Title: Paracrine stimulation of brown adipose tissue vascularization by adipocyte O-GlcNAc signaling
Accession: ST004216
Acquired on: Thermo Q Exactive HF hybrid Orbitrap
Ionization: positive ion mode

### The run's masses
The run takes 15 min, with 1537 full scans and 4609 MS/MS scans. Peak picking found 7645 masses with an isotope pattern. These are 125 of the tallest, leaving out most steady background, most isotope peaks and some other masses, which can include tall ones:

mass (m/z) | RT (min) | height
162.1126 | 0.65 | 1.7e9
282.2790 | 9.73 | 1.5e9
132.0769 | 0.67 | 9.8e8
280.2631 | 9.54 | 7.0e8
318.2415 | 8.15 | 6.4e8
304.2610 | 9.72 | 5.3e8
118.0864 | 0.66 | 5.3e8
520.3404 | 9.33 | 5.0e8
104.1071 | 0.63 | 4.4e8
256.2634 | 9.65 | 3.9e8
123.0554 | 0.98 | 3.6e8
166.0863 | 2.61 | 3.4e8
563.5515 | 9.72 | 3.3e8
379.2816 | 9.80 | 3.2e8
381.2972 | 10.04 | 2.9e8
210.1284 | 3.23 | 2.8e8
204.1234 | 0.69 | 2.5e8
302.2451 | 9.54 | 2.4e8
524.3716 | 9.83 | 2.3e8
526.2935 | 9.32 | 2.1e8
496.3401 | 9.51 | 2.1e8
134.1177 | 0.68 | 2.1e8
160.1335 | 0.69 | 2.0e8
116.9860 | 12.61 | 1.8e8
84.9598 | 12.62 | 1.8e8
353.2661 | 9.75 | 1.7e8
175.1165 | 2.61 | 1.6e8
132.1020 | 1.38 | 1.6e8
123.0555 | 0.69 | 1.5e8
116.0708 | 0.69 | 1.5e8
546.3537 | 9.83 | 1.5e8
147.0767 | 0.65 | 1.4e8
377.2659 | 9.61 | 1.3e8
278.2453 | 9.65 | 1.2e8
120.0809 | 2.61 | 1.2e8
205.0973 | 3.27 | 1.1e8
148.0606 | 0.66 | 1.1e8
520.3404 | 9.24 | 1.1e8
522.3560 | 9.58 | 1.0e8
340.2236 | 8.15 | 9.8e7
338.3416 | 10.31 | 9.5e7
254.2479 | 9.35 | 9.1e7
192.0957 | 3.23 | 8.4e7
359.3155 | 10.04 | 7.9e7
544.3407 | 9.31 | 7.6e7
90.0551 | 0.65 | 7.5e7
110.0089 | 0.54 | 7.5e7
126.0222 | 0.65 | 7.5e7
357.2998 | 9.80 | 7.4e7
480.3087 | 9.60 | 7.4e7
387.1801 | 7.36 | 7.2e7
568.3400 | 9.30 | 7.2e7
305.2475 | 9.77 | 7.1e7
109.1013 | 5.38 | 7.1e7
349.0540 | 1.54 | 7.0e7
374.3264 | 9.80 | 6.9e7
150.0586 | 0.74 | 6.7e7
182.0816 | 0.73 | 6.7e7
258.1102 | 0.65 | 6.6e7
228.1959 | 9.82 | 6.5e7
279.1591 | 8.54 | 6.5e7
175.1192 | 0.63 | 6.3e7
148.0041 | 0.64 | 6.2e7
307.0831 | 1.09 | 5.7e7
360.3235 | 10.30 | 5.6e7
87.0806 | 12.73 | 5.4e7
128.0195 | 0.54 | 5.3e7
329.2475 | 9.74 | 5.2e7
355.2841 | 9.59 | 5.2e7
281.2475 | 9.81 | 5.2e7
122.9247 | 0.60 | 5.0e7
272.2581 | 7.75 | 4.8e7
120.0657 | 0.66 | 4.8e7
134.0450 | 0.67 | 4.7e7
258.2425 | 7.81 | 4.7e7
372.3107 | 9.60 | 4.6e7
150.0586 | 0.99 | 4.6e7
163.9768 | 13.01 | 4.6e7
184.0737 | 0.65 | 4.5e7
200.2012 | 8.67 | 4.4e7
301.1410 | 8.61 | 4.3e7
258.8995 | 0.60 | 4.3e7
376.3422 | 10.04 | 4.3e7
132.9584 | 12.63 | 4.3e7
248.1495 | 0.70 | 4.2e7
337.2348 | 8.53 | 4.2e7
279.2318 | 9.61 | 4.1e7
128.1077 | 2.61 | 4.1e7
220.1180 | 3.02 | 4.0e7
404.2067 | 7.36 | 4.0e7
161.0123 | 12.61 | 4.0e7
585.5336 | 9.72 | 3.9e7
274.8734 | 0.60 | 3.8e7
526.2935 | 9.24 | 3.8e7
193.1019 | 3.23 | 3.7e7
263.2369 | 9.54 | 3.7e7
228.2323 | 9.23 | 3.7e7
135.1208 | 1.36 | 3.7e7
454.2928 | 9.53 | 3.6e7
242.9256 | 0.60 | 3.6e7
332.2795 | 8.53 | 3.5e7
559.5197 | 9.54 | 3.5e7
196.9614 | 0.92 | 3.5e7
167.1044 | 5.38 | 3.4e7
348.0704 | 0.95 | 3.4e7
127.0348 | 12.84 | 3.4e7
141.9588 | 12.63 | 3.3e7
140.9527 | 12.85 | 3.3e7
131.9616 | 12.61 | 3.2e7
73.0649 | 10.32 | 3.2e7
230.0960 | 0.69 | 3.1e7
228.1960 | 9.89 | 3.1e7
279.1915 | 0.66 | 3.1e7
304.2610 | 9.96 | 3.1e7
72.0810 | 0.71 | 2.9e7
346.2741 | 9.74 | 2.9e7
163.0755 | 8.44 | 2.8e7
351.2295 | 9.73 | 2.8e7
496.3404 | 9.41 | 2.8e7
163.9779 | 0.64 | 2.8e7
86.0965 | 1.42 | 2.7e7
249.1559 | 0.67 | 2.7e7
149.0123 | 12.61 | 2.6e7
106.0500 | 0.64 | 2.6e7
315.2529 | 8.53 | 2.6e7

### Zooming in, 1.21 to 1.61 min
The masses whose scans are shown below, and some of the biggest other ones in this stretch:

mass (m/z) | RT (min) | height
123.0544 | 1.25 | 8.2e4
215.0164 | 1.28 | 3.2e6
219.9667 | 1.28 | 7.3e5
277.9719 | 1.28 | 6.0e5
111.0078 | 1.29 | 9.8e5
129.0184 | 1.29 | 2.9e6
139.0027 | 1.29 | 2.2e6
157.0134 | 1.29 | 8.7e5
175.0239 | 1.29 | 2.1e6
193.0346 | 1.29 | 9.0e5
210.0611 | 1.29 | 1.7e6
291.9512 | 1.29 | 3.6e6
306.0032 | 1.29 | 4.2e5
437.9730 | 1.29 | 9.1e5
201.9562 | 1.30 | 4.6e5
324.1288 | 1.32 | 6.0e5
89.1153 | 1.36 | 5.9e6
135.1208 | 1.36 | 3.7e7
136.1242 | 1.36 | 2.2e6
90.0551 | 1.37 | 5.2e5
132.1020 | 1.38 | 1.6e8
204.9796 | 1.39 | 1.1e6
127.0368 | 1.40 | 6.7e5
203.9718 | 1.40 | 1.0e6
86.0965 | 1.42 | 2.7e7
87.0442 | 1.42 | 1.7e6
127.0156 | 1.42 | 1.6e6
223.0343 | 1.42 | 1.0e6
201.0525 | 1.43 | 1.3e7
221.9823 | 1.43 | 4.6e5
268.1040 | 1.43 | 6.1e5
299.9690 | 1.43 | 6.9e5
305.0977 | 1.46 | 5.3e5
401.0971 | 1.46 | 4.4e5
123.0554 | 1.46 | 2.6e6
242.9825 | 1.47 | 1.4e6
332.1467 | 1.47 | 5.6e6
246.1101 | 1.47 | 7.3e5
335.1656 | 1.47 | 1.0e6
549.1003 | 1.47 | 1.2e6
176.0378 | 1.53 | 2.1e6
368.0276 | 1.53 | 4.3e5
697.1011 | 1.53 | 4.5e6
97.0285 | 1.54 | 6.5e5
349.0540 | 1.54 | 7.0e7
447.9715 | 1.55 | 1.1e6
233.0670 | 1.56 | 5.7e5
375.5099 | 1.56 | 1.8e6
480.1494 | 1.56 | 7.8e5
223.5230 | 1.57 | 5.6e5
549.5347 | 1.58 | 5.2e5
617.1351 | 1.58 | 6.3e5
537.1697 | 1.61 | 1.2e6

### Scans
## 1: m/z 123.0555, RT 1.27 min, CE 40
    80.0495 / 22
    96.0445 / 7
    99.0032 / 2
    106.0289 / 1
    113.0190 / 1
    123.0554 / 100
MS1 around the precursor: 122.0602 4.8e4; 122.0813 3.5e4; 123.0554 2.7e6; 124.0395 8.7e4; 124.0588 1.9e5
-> [M+H]+ of C6H6N2O, probably Nicotinamide, NC(=O)c1cccnc1. Likely class: Pyridines and derivatives.
Possible structures for C6H6N2O [M+H]+ (probability): Nicotinamide, NC(=O)c1cccnc1 0.70 | other 0.30
Peak assignments: 123.0554 = C6H7N2O+ (precursor) | 106.0289 = C6H4NO+ loss of NH3 | 96.0445 = C5H6NO+ loss of HCN | 80.0495 = C5H6N+ loss of HNCO

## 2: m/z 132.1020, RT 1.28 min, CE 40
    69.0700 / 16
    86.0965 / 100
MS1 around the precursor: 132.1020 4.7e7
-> [M+H]+ of C6H13NO2; a weak lead is Isoleucine, CCC(C)C(N)C(=O)O or something close to it.
Peak assignments: 86.0965 = C5H12N+ loss of CH2O2 | 69.0700 = C5H9+ loss of CH5NO2

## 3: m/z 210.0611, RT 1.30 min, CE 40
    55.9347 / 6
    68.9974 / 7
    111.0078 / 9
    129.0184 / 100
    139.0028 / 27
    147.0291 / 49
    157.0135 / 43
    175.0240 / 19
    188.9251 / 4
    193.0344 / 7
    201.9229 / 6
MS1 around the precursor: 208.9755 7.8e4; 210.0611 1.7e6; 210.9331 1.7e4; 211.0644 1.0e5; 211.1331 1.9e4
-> C6H8O7, seen as [M+NH4]+. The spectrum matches Citric acid, O=C(O)CC(O)(CC(=O)O)C(=O)O (MSI level 2).
Peak assignments: 193.0344 = C6H9O7+ loss of NH3 | 175.0240 = C6H7O6+ loss of H2O + NH3 | 157.0135 = C6H5O5+ loss of 2 H2O + NH3 | 147.0291 = C5H7O5+ loss of CH5NO2 | 129.0184 = C5H5O4+ | 111.0078 = C5H3O3+ | 68.9974 = C3HO2+

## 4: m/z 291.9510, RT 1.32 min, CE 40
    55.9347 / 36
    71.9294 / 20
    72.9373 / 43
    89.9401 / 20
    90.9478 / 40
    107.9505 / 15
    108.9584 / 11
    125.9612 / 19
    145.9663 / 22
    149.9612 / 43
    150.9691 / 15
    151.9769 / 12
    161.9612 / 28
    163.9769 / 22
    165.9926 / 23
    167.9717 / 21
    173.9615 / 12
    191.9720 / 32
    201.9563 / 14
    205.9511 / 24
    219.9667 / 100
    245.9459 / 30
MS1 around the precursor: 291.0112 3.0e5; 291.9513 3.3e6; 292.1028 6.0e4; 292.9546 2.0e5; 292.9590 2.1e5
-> Likely inorganic or metal-containing ion.

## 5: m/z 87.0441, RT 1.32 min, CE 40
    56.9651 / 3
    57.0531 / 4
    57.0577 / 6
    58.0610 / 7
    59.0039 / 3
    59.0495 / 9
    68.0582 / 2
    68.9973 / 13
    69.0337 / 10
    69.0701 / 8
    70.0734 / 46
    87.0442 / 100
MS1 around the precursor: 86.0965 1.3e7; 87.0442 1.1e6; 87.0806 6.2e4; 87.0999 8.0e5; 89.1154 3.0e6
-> Tentative composition C4H7O2+. This scan alone may not settle the call.

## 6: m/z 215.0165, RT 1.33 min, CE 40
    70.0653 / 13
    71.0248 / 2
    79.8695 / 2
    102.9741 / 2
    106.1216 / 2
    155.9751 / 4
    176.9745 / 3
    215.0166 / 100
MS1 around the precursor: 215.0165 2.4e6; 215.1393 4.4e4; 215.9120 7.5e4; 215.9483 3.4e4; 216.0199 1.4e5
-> Appears at about the same time as scan 3, and together they fit one molecule, C6H8O7, as [M+NH4]+ there and [M+Na]+ here. From this scan alone: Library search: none. No confident formula.

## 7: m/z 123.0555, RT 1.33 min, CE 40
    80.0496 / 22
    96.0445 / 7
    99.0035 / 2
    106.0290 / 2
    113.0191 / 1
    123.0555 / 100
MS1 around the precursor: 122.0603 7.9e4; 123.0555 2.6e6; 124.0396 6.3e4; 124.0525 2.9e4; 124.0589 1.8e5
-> [M+H]+ of C6H6N2O, probably Nicotinamide, NC(=O)c1cccnc1. Likely class: Pyridines and derivatives.
Possible structures for C6H6N2O [M+H]+ (probability): Nicotinamide, NC(=O)c1cccnc1 0.70 | other 0.30
Peak assignments: 123.0555 = C6H7N2O+ (precursor) | 106.0290 = C6H4NO+ loss of NH3 | 96.0445 = C5H6NO+ loss of HCN | 80.0496 = C5H6N+ loss of HNCO

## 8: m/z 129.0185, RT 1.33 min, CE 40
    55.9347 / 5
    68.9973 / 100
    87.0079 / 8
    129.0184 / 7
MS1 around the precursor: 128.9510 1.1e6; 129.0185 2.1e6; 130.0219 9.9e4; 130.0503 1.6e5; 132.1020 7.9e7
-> Appears at about the same time as scan 3, whose fragments include this mass, so it may be a piece broken off in the ion source. Without that clue: Tentative composition C5H5O4+. May be an in-source fragment.
Peak assignments: 129.0184 = C5H5O4+ (precursor) | 87.0079 = C3H3O3+ loss of C2H2O | 68.9973 = C3HO2+ loss of C2H4O2

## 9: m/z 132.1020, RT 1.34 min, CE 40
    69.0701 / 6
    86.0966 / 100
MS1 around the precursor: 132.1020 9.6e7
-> [M+H]+ of C6H13NO2; a weak lead is Isoleucine, CCC(C)C(N)C(=O)O or something close to it. Likely class: Carboxylic acids and derivatives.
Peak assignments: 86.0966 = C5H12N+ loss of CH2O2 | 69.0701 = C5H9+ loss of CH5NO2

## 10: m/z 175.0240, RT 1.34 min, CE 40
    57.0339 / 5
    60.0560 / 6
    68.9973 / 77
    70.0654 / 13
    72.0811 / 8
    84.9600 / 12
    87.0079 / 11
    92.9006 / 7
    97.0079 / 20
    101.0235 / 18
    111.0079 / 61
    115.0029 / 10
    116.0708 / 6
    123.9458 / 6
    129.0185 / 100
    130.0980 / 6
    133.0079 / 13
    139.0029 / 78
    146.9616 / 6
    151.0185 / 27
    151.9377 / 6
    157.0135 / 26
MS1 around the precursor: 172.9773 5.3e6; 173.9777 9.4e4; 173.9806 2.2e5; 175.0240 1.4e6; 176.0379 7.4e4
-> Elutes with scan 3, and the two masses fit one molecule, C6H8O7, as [M+NH4]+ there and [M+H-H2O]+ here. Going by this scan only: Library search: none. No confident formula. Losses from the precursor: H2O to 157.0135, 2 H2O to 139.0029, CH2O2 to 129.0185, CH2O2 + H2O to 111.0079.

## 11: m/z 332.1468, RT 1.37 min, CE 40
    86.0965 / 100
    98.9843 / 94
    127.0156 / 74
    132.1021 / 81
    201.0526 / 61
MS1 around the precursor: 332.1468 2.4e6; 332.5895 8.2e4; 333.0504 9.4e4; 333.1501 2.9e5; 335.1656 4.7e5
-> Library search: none. Tentative formulas, best first: C11H27NO8P+, score 0.51; C16H23NNaO5+, score 0.10. The first would be C11H26NO8P as [M+H]+. If C11H27NO8P+: assigned ions: 201.0526 C5H14O6P+, 132.1021 C6H14NO2+, 127.0156 C2H8O4P+, 98.9843 H4O4P+, 86.0965 C5H12N+.

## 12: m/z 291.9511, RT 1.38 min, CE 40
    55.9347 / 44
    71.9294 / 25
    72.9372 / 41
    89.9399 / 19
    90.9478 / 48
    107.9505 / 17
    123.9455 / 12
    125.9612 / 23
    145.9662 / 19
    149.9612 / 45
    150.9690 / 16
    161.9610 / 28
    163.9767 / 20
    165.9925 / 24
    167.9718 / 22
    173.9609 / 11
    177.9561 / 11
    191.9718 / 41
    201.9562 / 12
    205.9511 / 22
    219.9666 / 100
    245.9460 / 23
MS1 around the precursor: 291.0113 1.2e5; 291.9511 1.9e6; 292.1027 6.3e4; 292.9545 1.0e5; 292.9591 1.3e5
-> Likely inorganic or metal-containing ion.

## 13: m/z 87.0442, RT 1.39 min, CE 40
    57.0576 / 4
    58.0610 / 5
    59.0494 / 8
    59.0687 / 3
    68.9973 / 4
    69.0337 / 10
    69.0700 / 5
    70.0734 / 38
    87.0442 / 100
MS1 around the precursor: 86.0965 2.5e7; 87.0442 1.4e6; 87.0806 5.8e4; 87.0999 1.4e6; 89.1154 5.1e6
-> Tentative composition C4H7O2+. This scan alone may not settle the call. The spectrum may be mixed.

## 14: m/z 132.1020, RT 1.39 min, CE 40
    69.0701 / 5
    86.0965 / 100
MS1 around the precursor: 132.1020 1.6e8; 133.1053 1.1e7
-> [M+H]+ of C6H13NO2; a weak lead is Isoleucine, CCC(C)C(N)C(=O)O or something close to it. Likely class: Carboxylic acids and derivatives.
Peak assignments: 86.0965 = C5H12N+ loss of CH2O2 | 69.0701 = C5H9+ loss of CH5NO2

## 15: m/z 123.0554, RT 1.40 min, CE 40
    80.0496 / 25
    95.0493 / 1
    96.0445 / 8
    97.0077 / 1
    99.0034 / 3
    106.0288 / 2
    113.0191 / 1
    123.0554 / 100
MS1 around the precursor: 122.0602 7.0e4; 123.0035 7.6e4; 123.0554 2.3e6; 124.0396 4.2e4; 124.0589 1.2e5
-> [M+H]+ of C6H6N2O, probably Nicotinamide, NC(=O)c1cccnc1. Likely class: Pyridines and derivatives.
Possible structures for C6H6N2O [M+H]+ (probability): Nicotinamide, NC(=O)c1cccnc1 0.71 | other 0.29
Peak assignments: 123.0554 = C6H7N2O+ (precursor) | 106.0288 = C6H4NO+ loss of NH3 | 96.0445 = C5H6NO+ loss of HCN | 80.0496 = C5H6N+ loss of HNCO

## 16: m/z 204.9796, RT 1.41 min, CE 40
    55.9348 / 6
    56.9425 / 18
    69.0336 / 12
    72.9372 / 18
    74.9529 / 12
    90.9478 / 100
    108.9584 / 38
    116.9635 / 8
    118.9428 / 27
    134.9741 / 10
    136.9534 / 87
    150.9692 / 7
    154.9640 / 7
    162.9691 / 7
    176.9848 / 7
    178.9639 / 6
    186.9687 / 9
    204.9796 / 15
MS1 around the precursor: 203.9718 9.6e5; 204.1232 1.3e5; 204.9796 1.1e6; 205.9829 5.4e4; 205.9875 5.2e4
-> Likely inorganic or metal-containing ion.

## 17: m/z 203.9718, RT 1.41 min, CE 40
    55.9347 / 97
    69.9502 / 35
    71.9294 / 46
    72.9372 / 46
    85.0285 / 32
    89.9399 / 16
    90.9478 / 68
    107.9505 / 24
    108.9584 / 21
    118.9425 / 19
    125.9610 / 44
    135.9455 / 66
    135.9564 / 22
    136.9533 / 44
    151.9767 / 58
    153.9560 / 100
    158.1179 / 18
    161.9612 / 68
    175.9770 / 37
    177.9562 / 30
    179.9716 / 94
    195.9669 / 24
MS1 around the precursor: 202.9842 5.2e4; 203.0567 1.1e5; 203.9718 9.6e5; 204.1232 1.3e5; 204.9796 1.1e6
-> Likely inorganic or metal-containing ion.

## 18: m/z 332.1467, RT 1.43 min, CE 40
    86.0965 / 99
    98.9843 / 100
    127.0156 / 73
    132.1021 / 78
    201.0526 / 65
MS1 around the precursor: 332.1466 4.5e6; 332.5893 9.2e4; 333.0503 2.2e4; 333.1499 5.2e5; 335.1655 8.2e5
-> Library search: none. Tentative formulas, best first: C11H27NO8P+, score 0.47; C16H23NNaO5+, score 0.11.

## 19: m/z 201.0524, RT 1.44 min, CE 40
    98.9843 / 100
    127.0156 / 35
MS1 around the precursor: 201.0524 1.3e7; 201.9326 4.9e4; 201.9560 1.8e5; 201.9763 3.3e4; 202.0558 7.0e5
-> Likely formula C5H13O6P ([M+H]+, ion C5H14O6P+).
Possible structures for C5H13O6P [M+H]+ (probability): 2,3-dihydroxypropyl ethyl hydrogen phosphate, CCOP(=O)(O)OCC(O)CO 0.39 | 1,3-dihydroxypropan-2-yl ethyl hydrogen phosphate, CCOP(=O)(O)OC(CO)CO 0.19 | other 0.42
Peak assignments: 127.0156 = C2H8O4P+ loss of C3H6O2 | 98.9843 = H4O4P+ loss of C5H10O2

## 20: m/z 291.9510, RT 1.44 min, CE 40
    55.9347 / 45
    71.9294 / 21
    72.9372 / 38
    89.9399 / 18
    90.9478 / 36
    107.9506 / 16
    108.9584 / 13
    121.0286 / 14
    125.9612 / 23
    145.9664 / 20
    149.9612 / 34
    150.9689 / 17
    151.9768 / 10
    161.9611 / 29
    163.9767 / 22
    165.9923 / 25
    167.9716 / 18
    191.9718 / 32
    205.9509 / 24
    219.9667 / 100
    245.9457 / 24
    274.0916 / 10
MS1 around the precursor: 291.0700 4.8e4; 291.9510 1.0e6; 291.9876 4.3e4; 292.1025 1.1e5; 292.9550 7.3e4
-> Likely inorganic or metal-containing ion.

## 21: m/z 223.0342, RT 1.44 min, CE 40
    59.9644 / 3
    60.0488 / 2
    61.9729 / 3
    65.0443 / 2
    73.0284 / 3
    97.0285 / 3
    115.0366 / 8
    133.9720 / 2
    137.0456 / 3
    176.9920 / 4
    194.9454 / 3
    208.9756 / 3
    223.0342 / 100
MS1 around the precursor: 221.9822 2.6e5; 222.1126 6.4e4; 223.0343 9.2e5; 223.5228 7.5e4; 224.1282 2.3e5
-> Comes out with scan 19, and the two masses fit one molecule, C5H13O6P, as [M+H]+ there and [M+Na]+ here. The ion is then C5H13NaO6P+.

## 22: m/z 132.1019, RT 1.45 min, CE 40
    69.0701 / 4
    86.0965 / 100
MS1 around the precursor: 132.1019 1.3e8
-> [M+H]+ of C6H13NO2; a weak lead is Isoleucine, CCC(C)C(N)C(=O)O or something close to it.
Peak assignments: 86.0965 = C5H12N+ loss of CH2O2 | 69.0701 = C5H9+ loss of CH5NO2

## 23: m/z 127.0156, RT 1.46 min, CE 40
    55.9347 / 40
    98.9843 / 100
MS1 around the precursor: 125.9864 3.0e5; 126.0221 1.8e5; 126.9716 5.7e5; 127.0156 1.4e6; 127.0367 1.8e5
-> Elutes with scan 19, whose fragments include this mass, so it may be a piece broken off in the ion source. From this scan alone: Likely formula C2H7O4P ([M+H]+, ion C2H8O4P+).
Possible structures for C2H7O4P [M+H]+ (probability): Ethyl dihydrogen phosphate, CCOP(=O)(O)O 0.36 | O=P(O)(O)CCO 0.03 | other 0.61
Peak assignments: 98.9843 = H4O4P+ loss of C2H4

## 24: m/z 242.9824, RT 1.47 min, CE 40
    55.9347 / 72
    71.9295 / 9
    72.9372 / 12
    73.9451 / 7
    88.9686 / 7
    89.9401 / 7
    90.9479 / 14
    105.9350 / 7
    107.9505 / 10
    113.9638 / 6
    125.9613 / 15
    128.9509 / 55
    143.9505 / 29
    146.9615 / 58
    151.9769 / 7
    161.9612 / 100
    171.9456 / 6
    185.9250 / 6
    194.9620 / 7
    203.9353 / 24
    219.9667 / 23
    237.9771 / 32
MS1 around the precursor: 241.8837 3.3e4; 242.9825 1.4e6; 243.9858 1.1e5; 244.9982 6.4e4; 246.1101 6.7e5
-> Likely inorganic or metal-containing ion.

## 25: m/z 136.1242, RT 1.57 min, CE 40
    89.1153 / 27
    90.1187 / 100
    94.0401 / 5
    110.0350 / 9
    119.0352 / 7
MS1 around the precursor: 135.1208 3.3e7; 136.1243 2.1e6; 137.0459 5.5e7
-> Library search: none. No confident formula. Losses from the precursor: CH2O2 to 90.1187.

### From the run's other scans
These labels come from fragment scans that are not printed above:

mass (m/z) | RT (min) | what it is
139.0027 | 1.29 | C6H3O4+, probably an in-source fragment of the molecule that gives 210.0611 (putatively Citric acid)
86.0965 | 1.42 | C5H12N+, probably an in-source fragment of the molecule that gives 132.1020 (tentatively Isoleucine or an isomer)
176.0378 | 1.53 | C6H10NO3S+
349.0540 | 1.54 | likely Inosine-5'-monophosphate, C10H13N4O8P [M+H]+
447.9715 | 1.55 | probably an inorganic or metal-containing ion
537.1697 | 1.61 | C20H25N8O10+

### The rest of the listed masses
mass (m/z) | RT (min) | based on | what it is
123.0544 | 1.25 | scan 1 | likely Nicotinamide, C6H6N2O [M+H]+
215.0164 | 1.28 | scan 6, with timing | probably [M+Na]+ of the molecule that gives 210.0611 (putatively Citric acid)
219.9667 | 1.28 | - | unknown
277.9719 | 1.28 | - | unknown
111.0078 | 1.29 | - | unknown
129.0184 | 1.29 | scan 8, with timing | C5H5O4+, probably an in-source fragment of the molecule that gives 210.0611 (putatively Citric acid)
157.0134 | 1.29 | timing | probably [M+H-2H2O]+ of the molecule that gives 210.0611 (putatively Citric acid)
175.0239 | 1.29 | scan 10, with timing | probably [M+H-H2O]+ of the molecule that gives 210.0611 (putatively Citric acid)
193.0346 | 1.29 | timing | probably [M+H]+ of the molecule that gives 210.0611 (putatively Citric acid)
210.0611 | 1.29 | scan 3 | putatively Citric acid, C6H8O7 [M+NH4]+
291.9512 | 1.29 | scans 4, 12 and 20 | probably an inorganic or metal-containing ion
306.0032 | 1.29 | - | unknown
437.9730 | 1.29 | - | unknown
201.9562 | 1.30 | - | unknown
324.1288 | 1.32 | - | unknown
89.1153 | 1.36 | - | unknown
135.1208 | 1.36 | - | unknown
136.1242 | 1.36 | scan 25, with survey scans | probably an isotope peak of 135.1208
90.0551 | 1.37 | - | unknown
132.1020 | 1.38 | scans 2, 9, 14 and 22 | tentatively Isoleucine or an isomer, C6H13NO2 [M+H]+
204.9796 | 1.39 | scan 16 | probably an inorganic or metal-containing ion
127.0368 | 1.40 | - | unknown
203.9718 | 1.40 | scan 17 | probably an inorganic or metal-containing ion
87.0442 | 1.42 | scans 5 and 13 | tentatively C4H7O2+
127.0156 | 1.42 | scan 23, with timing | C2H8O4P+, probably an in-source fragment of the molecule that gives 201.0525 (C5H13O6P)
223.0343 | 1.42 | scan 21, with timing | probably [M+Na]+ of the molecule that gives 201.0525 (C5H13O6P)
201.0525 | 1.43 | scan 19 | probably C5H13O6P [M+H]+
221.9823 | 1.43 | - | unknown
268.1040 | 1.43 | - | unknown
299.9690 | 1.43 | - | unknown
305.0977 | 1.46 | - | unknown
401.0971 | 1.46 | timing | probably [2M+H]+ of the molecule that gives 201.0525 (C5H13O6P)
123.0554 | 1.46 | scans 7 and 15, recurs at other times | likely Nicotinamide, C6H6N2O [M+H]+ (perhaps background, or a peak's tail)
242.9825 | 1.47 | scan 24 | probably an inorganic or metal-containing ion
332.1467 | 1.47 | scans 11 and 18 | unknown
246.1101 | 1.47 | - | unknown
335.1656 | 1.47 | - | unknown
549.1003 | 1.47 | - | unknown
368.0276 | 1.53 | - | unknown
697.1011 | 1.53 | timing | probably [2M+H]+ of the molecule that gives 349.0540 (likely Inosine-5'-monophosphate)
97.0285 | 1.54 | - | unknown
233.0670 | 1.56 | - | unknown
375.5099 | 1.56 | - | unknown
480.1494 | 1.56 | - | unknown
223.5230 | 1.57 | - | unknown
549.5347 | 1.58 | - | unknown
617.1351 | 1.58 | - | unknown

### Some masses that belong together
- At 1.29 min, 7 masses probably come from one molecule, putatively Citric acid (C6H8O7): 210.0611 [M+NH4]+, 193.0346 [M+H]+, 215.0164 [M+Na]+, 175.0239 [M+H-H2O]+, 157.0134 [M+H-2H2O]+, 129.0184 fragment and 139.0027 fragment.
- At 1.38 min, 2 masses probably come from one molecule, tentatively Isoleucine or an isomer (C6H13NO2): 132.1020 [M+H]+ and 86.0965 fragment.
- At 1.43 min, 4 masses probably come from one molecule, C5H13O6P: 201.0525 [M+H]+, 223.0343 [M+Na]+, 401.0971 [2M+H]+ and 127.0156 fragment.
- At 1.54 min, 2 masses probably come from one molecule, likely Inosine-5'-monophosphate (C10H13N4O8P): 349.0540 [M+H]+ and 697.1011 [2M+H]+.